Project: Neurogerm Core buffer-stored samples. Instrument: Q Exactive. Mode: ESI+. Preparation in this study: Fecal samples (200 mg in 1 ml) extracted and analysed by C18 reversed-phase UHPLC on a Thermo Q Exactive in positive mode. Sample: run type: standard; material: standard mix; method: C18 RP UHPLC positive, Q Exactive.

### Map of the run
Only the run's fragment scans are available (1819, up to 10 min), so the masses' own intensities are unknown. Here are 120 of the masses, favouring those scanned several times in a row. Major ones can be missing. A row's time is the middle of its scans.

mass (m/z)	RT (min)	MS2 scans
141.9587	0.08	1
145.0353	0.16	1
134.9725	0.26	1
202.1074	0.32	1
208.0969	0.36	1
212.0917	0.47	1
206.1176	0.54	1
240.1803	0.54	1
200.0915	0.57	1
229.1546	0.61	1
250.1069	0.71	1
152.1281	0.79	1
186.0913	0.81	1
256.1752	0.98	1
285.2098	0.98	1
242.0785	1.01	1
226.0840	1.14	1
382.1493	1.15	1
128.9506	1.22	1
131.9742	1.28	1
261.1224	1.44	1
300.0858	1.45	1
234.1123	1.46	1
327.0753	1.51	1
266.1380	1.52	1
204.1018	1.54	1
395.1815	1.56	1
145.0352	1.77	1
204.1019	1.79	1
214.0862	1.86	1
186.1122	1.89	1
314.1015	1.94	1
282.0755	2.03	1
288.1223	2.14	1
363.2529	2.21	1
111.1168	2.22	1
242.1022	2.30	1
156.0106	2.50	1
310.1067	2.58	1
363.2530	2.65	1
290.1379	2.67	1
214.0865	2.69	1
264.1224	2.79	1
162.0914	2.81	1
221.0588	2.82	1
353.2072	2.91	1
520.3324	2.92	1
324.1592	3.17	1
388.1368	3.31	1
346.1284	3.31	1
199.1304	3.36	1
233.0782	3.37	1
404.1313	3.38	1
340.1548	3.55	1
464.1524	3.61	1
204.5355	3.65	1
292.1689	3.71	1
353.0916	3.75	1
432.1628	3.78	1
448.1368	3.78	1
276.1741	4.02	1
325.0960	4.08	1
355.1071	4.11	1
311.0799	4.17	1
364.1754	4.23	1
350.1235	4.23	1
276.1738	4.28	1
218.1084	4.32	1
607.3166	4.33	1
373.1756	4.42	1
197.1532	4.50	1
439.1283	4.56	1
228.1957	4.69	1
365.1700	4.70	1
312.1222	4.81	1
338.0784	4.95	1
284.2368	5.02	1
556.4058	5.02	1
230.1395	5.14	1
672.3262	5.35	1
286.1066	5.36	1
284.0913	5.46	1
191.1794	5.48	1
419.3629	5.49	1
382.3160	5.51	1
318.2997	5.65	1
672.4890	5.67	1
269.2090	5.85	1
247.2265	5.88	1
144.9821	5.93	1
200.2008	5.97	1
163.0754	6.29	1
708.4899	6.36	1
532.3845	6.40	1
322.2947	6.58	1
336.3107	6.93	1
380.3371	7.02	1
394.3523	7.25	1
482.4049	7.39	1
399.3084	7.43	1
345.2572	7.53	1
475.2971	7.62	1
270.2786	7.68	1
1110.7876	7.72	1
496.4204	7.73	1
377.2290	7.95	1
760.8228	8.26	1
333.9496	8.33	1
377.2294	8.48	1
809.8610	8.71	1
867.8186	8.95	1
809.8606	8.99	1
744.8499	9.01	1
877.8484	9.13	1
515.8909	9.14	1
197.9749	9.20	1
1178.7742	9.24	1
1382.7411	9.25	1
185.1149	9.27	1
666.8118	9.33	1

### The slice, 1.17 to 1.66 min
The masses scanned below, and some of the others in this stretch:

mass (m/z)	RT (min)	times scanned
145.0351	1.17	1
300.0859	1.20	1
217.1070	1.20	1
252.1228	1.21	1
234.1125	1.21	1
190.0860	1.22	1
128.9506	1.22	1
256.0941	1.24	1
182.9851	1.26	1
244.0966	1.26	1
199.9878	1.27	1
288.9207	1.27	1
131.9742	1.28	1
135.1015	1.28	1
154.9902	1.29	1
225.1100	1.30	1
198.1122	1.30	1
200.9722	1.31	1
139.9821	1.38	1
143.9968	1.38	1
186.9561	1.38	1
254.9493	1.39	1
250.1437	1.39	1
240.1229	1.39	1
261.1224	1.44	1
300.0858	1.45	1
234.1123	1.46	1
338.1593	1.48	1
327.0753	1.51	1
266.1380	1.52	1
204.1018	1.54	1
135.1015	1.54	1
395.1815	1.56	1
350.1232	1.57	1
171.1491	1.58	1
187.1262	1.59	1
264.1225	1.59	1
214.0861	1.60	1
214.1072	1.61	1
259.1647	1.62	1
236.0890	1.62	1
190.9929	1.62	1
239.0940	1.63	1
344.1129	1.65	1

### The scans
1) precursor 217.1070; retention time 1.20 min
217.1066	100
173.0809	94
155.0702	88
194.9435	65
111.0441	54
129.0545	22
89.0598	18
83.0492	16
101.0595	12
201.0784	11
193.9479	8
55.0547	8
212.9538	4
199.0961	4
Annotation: Tentatively Lactone G (AA-DEG), O=C1CCCCC(=O)OCCOCCO1 (C10H16O5, [M+H]+). This scan alone may not settle the call. Confidence 0.69.
Peak assignments:
- 55.0547 C4H7+ (loss of C6H10O5)
- 83.0492 C5H7O+ (loss of C5H10O4)
- 89.0598 C4H9O2+ (loss of C6H8O3)
- 101.0595 C5H9O2+ (loss of C5H8O3)
- 111.0441 C6H7O2+ (loss of C4H10O3)
- 129.0545 C6H9O3+ (loss of C4H8O2)
- 155.0702 C8H11O3+ (loss of C2H6O2)
- 173.0809 C8H13O4+ (loss of C2H4O)
- 199.0961 C10H15O4+ (loss of H2O)
- 217.1066 C10H17O5+ (precursor)
Ranked candidates for C10H16O5 [M+H]+:
- Lactone G (AA-DEG), O=C1CCCCC(=O)OCCOCCO1 (0.69)
- not listed (0.31)

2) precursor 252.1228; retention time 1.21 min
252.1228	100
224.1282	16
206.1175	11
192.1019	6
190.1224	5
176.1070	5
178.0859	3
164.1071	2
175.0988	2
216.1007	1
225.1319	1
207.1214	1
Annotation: Ion C13H18NO4+, likely [M+H]+ of C13H17NO4; structure open. Confidence 0.87.
Peak assignments:
- 164.1071 C10H14NO+ (loss of C3H4O3)
- 175.0988 C11H13NO+•
- 176.1070 C11H14NO+ (loss of C2H4O3)
- 178.0859 C10H12NO2+ (loss of C3H6O2)
- 190.1224 C12H16NO+ (loss of CH2O3)
- 192.1019 C11H14NO2+ (loss of C2H4O2)
- 206.1175 C12H16NO2+ (loss of CH2O2)
- 216.1007 C13H14NO2+ (loss of 2 H2O)
- 224.1282 C12H18NO3+ (loss of CO)
- 252.1228 C13H18NO4+ (precursor)

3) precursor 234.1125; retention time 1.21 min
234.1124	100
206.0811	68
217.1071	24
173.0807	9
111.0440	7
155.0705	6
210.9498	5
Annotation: Ion formula probably C13H16NO3+. Confidence 0.60.
Peak assignments:
- 111.0440 C6H7O2+ (loss of C7H9NO)
- 155.0705 C8H11O3+ (loss of C5H5N)
- 206.0811 C11H12NO3+ (loss of C2H4)
- 234.1124 C13H16NO3+ (precursor)

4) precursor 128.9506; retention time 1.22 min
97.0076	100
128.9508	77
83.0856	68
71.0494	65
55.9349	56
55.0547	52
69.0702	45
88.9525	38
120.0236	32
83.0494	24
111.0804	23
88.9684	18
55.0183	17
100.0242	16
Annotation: Ion formula probably C2H3Cl2O2+. This scan alone may not settle the call. Some main peaks are unassigned, so the spectrum may be mixed.

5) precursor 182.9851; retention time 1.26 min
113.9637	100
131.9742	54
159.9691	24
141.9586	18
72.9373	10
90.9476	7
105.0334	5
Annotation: Likely inorganic or metal-containing ion. Confidence 0.80.

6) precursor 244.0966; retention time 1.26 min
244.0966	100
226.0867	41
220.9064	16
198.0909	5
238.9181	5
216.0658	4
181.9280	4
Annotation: Ion C14H14NO3+, likely [M+H]+ of C14H13NO3; structure open. Confidence 0.90.
Peak assignments:
- 198.0909 C13H12NO+ (loss of CH2O2)
- 216.0658 C12H10NO3+ (loss of C2H4)
- 226.0867 C14H12NO2+ (loss of H2O)
- 244.0966 C14H14NO3+ (precursor)
Ranked candidates for C14H13NO3 [M+H]+:
- 2-amino-4-(4-methoxyphenyl)benzoic acid, COc1ccc(-c2ccc(C(=O)O)c(N)c2)cc1 (0.14)
- 1-(1-hydroxy-3,6-dimethyl-8-nitrosonaphthalen-2-yl)ethanone, CC(=O)c1c(C)cc2cc(C)cc(N=O)c2c1O (0.04)
- not listed (0.82)

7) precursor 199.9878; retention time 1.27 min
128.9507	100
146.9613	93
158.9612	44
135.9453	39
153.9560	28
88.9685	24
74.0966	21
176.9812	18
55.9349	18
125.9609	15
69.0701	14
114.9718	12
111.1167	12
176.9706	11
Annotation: Likely inorganic or metal-containing ion. Confidence 0.80.

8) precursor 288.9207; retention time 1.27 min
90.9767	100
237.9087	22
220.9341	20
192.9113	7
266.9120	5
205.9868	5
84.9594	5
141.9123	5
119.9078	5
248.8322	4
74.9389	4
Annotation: Likely inorganic or metal-containing ion. Confidence 0.80.

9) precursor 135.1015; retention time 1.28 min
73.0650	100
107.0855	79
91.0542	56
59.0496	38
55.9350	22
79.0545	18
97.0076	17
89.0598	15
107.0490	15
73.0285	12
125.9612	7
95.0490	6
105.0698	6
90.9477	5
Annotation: Ion C6H15O3+, likely [M+H]+ of C6H14O3; structure open.

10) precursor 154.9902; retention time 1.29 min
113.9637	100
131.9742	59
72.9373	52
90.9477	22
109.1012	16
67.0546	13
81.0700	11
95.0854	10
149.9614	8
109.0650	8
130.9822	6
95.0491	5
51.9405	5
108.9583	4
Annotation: Likely inorganic or metal-containing ion. Confidence 0.80.

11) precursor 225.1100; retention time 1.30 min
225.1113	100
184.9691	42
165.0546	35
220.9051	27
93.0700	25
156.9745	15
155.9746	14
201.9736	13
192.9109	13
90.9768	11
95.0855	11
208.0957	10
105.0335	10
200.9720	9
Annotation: Ion formula probably C10H18NaO4+. The call may need more than this one scan.

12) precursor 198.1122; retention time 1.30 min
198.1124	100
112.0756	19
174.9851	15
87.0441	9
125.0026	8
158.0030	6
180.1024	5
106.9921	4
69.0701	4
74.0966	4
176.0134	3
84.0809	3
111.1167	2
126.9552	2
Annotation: Composition C10H16NO3+; not identified further. Confidence 0.95.
Peak assignments:
- 69.0701 C5H9+ (loss of C5H7NO3)
- 74.0966 C4H12N+ (loss of C6H4O3)
- 84.0809 C5H10N+ (loss of C5H6O3)
- 87.0441 C4H7O2+ (loss of C6H9NO)
- 111.1167 C8H15+ (loss of C2HNO3)
- 112.0756 C6H10NO+ (loss of C4H6O2)
- 180.1024 C10H14NO2+ (loss of H2O)
- 198.1124 C10H16NO3+ (precursor)

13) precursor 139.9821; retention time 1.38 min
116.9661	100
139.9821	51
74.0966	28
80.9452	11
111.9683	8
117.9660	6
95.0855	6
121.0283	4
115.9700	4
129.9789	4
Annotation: Likely inorganic or metal-containing ion. This scan alone may not settle the call. Confidence 0.78.

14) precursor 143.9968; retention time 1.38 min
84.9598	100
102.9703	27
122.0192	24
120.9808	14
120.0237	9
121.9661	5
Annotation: Likely inorganic or metal-containing ion. Confidence 0.80.

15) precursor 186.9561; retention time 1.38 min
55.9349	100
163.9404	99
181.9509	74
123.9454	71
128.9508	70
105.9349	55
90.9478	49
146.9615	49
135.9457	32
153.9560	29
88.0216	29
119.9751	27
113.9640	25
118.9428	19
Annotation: Likely inorganic or metal-containing ion. Confidence 0.80.

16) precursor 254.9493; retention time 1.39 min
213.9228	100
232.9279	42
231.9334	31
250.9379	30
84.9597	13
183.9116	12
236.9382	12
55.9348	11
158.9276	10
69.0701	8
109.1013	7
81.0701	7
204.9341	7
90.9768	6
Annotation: Likely inorganic or metal-containing ion. Confidence 0.80.

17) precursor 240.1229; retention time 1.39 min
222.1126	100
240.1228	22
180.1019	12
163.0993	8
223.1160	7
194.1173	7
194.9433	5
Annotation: Ion C12H18NO4+, likely [M+H]+ of C12H17NO4; structure open. Confidence 0.95.
Peak assignments:
- 180.1019 C10H14NO2+ (loss of C2H4O2)
- 194.1173 C11H16NO2+ (loss of CH2O2)
- 222.1126 C12H16NO3+ (loss of H2O)
- 240.1228 C12H18NO4+ (precursor)

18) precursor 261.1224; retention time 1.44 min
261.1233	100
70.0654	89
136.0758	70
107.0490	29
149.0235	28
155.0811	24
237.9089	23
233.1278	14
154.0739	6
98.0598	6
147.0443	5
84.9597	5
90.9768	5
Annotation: Level 3: C14H16N2O3 | [M+H]+ | cyclo(tyrosyl-prolyl) or isomer | O=C1C(Cc2ccc(O)cc2)N=C(O)C2CCCN12.
Peak assignments:
- 70.0654 C4H8N+ (loss of C10H9NO3)
- 98.0598 C5H8NO+ (loss of C9H9NO2)
- 107.0490 C7H7O+ (loss of C7H10N2O2)
- 136.0758 C8H10NO+ (loss of C6H7NO2)
- 147.0443 C9H7O2+ (loss of C5H10N2O)
- 155.0811 C7H11N2O2+ (loss of C7H6O)
- 233.1278 C13H17N2O2+ (loss of CO)
- 261.1233 C14H17N2O3+ (precursor)

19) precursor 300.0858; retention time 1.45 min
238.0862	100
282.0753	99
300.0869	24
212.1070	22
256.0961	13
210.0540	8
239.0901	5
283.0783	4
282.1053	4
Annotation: Ion C16H14NO5+, likely [M+H]+ of C16H13NO5; structure open. Confidence 0.91.
Peak assignments:
- 210.0540 C13H8NO2+ (loss of C3H6O3)
- 212.1070 C14H14NO+ (loss of C2O4)
- 238.0862 C15H12NO2+ (loss of CH2O3)
- 256.0961 C15H14NO3+ (loss of CO2)
- 282.0753 C16H12NO4+ (loss of H2O)
- 300.0869 C16H14NO5+ (precursor)

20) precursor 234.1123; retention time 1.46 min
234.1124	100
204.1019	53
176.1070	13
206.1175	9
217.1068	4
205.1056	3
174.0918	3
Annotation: Ion C13H16NO3+, likely [M+H]+ of C13H15NO3; structure open. Confidence 0.76.
Peak assignments:
- 174.0918 C11H12NO+ (loss of C2H4O2)
- 176.1070 C11H14NO+ (loss of C2H2O2)
- 204.1019 C12H14NO2+ (loss of CH2O)
- 206.1175 C12H16NO2+ (loss of CO)
- 234.1124 C13H16NO3+ (precursor)

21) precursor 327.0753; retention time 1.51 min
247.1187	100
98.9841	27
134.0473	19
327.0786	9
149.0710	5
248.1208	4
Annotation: Ion formula probably C12H15N4O5S+. Confidence 0.68.
Peak assignments:
- 134.0473 C7H6N2O+•
- 149.0710 C8H9N2O+ (loss of C4H6N2O4S)
- 247.1187 C12H15N4O2+ (loss of SO3)
- 327.0786 C12H15N4O5S+ (precursor)

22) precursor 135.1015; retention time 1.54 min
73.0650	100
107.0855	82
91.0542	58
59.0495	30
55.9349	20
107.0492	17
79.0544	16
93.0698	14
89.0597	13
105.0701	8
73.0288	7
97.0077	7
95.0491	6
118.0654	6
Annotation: Ion C6H15O3+, likely [M+H]+ of C6H14O3; structure open.

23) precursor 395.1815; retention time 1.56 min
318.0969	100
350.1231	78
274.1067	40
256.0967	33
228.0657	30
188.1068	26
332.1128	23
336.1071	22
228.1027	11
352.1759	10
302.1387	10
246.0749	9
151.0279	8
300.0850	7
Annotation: Precursor loses HNCO to 352.1759, C2H7N to 350.1231, C3H9N to 336.1071. Formula: undetermined. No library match.

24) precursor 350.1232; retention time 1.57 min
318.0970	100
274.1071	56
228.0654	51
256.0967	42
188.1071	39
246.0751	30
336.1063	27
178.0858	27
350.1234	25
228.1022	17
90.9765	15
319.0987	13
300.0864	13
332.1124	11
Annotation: Composition C17H20NO7+; not identified further. Confidence 1.00.
Peak assignments:
- 178.0858 C10H12NO2+ (loss of C7H8O5)
- 188.1071 C12H14NO+ (loss of C5H6O6)
- 228.0654 C13H10NO3+ (loss of C4H10O4)
- 228.1022 C14H14NO2+ (loss of C3H6O5)
- 246.0751 C13H12NO4+ (loss of C4H8O3)
- 256.0967 C15H14NO3+ (loss of C2H6O4)
- 274.1071 C15H16NO4+ (loss of C2H4O3)
- 300.0864 C16H14NO5+
- 318.0970 C16H16NO6+ (loss of CH4O)
- 332.1124 C17H18NO6+ (loss of H2O)
- 336.1063 C16H18NO7+ (loss of CH2)
- 350.1234 C17H20NO7+ (precursor)

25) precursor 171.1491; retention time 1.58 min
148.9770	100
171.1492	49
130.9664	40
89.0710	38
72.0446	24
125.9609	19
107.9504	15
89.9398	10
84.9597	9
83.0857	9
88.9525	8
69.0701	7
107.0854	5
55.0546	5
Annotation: Ion formula probably C9H19N2O+. Some main peaks are unassigned, so the spectrum may be mixed.

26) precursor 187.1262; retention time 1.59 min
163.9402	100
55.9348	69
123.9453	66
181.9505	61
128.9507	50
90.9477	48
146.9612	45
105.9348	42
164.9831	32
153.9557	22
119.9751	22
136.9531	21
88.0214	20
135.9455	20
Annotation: Ion formula probably C9H19N2S+. The call may need more than this one scan. Some main peaks are unassigned, so the spectrum may be mixed.

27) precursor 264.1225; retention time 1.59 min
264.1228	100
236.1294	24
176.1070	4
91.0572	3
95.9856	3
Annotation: Ion C14H18NO4+, likely [M+H]+ of C14H17NO4; structure open. Confidence 0.75.
Peak assignments:
- 176.1070 C11H14NO+ (loss of C3H4O3)
- 236.1294 C13H18NO3+ (loss of CO)
- 264.1228 C14H18NO4+ (precursor)
Ranked candidates for C14H17NO4 [M+H]+:
- CN1COC(=O)C1(CCC(=O)O)Cc1ccccc1 (0.15)
- methyl 2-butyl-3-oxo-4H-1,4-benzoxazine-7-carboxylate, CCCCC1Oc2cc(C(=O)OC)ccc2NC1=O (0.08)
- Cc1ocnc1C1C(=O)C(C)(C)C(=O)C(C)(C)C1=O (0.04)
- not listed (0.73)

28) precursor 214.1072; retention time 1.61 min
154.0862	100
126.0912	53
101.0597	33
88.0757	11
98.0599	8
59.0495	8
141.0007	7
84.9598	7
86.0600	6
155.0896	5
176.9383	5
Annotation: Ion C10H16NO4+, likely [M+H]+ of C10H15NO4; structure open. Confidence 0.92.
Peak assignments:
- 59.0495 C3H7O+ (loss of C7H9NO3)
- 86.0600 C4H8NO+ (loss of C6H8O3)
- 88.0757 C4H10NO+ (loss of C6H6O3)
- 98.0599 C5H8NO+ (loss of C5H8O3)
- 101.0597 C5H9O2+ (loss of C5H7NO2)
- 126.0912 C7H12NO+ (loss of C3H4O3)
- 154.0862 C8H12NO2+ (loss of C2H4O2)

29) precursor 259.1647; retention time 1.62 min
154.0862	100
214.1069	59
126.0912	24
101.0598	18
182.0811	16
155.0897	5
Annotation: Composition C12H23N2O4+; not identified further. Confidence 0.99.
Peak assignments:
- 101.0598 C5H9O2+ (loss of C7H14N2O2)
- 126.0912 C7H12NO+ (loss of C5H11NO3)
- 154.0862 C8H12NO2+ (loss of C4H11NO2)
- 182.0811 C9H12NO3+
- 214.1069 C10H16NO4+ (loss of C2H7N)

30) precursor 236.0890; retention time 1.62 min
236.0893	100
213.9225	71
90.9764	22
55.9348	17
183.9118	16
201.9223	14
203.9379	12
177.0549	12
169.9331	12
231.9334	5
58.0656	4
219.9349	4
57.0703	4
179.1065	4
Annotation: Comes out with scan 28, and together they fit one molecule, C10H15NO4, as [M+H]+ there and [M+Na]+ here. So this ion is probably C10H15NNaO4+.

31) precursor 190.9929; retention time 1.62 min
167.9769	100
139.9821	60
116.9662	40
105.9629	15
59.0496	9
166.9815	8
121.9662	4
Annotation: Likely inorganic or metal-containing ion. Confidence 0.80.

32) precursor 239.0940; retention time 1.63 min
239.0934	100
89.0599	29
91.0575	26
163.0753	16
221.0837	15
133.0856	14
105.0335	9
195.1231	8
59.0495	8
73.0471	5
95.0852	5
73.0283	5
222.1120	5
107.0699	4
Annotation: Precursor loses H2O to 221.0837. Fragments with one fitting formula: 107.0699 C4H11O3+, 95.0852 C7H11+, 89.0599 C4H9O2+, 73.0283 C3H5O2+, 59.0495 C3H7O+. Commonly read as 89.0599 (polyethylene glycol unit), though other structures fit. Formula: undetermined. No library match.

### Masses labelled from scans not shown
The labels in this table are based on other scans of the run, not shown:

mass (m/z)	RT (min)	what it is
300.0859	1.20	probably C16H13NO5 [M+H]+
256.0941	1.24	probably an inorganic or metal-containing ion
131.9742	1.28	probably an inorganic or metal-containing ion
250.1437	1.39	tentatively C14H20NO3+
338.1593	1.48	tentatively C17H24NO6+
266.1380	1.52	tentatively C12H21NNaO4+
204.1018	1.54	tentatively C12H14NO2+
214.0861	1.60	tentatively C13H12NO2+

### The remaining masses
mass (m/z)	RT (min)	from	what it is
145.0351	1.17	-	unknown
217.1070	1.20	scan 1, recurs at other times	tentatively Lactone G (AA-DEG), C10H16O5 [M+H]+, usually a lab contaminant (perhaps background, or a peak's tail)
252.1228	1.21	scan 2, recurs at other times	probably C13H17NO4 [M+H]+ (perhaps background, or a peak's tail)
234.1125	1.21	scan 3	tentatively C13H16NO3+
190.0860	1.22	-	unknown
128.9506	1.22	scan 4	tentatively C2H3Cl2O2+ (the spectrum may be mixed)
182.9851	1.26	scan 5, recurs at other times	probably an inorganic or metal-containing ion (perhaps background, or a peak's tail)
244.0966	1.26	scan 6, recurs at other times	probably C14H13NO3 [M+H]+ (perhaps background, or a peak's tail)
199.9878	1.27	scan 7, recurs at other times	probably an inorganic or metal-containing ion (perhaps background, or a peak's tail)
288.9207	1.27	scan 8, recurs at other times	probably an inorganic or metal-containing ion (perhaps background, or a peak's tail)
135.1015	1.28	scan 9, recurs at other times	probably C6H14O3 [M+H]+ (perhaps background, or a peak's tail)
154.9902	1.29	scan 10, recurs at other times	probably an inorganic or metal-containing ion (perhaps background, or a peak's tail)
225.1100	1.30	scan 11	tentatively C10H18NaO4+
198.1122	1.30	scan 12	C10H16NO3+
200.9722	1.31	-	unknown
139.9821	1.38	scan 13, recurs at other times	probably an inorganic or metal-containing ion (perhaps background, or a peak's tail)
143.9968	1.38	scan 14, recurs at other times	probably an inorganic or metal-containing ion (perhaps background, or a peak's tail)
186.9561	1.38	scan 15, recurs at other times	probably an inorganic or metal-containing ion (perhaps background, or a peak's tail)
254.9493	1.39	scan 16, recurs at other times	probably an inorganic or metal-containing ion (perhaps background, or a peak's tail)
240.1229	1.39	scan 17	probably C12H17NO4 [M+H]+
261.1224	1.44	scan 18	tentatively cyclo(tyrosyl-prolyl) or an isomer, C14H16N2O3 [M+H]+
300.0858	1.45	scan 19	probably C16H13NO5 [M+H]+
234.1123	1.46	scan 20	probably C13H15NO3 [M+H]+
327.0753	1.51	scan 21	tentatively C12H15N4O5S+
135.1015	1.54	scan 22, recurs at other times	probably C6H14O3 [M+H]+ (perhaps background, or a peak's tail)
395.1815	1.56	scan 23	unknown
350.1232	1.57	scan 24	C17H20NO7+
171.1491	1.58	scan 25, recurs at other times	tentatively C9H19N2O+ (the spectrum may be mixed) (perhaps background, or a peak's tail)
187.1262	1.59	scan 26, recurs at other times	tentatively C9H19N2S+ (the spectrum may be mixed) (perhaps background, or a peak's tail)
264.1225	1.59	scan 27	probably C14H17NO4 [M+H]+
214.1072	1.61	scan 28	probably C10H15NO4 [M+H]+
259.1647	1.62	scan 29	C12H23N2O4+
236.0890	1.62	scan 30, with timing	probably [M+Na]+ of the molecule that gives 214.1072 (C10H15NO4)
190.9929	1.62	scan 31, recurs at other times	probably an inorganic or metal-containing ion (perhaps background, or a peak's tail)
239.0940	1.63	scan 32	unknown
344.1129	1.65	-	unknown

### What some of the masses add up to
- At 1.61 min, 2 masses probably come from one molecule, C10H15NO4: 214.1072 [M+H]+ and 236.0890 [M+Na]+.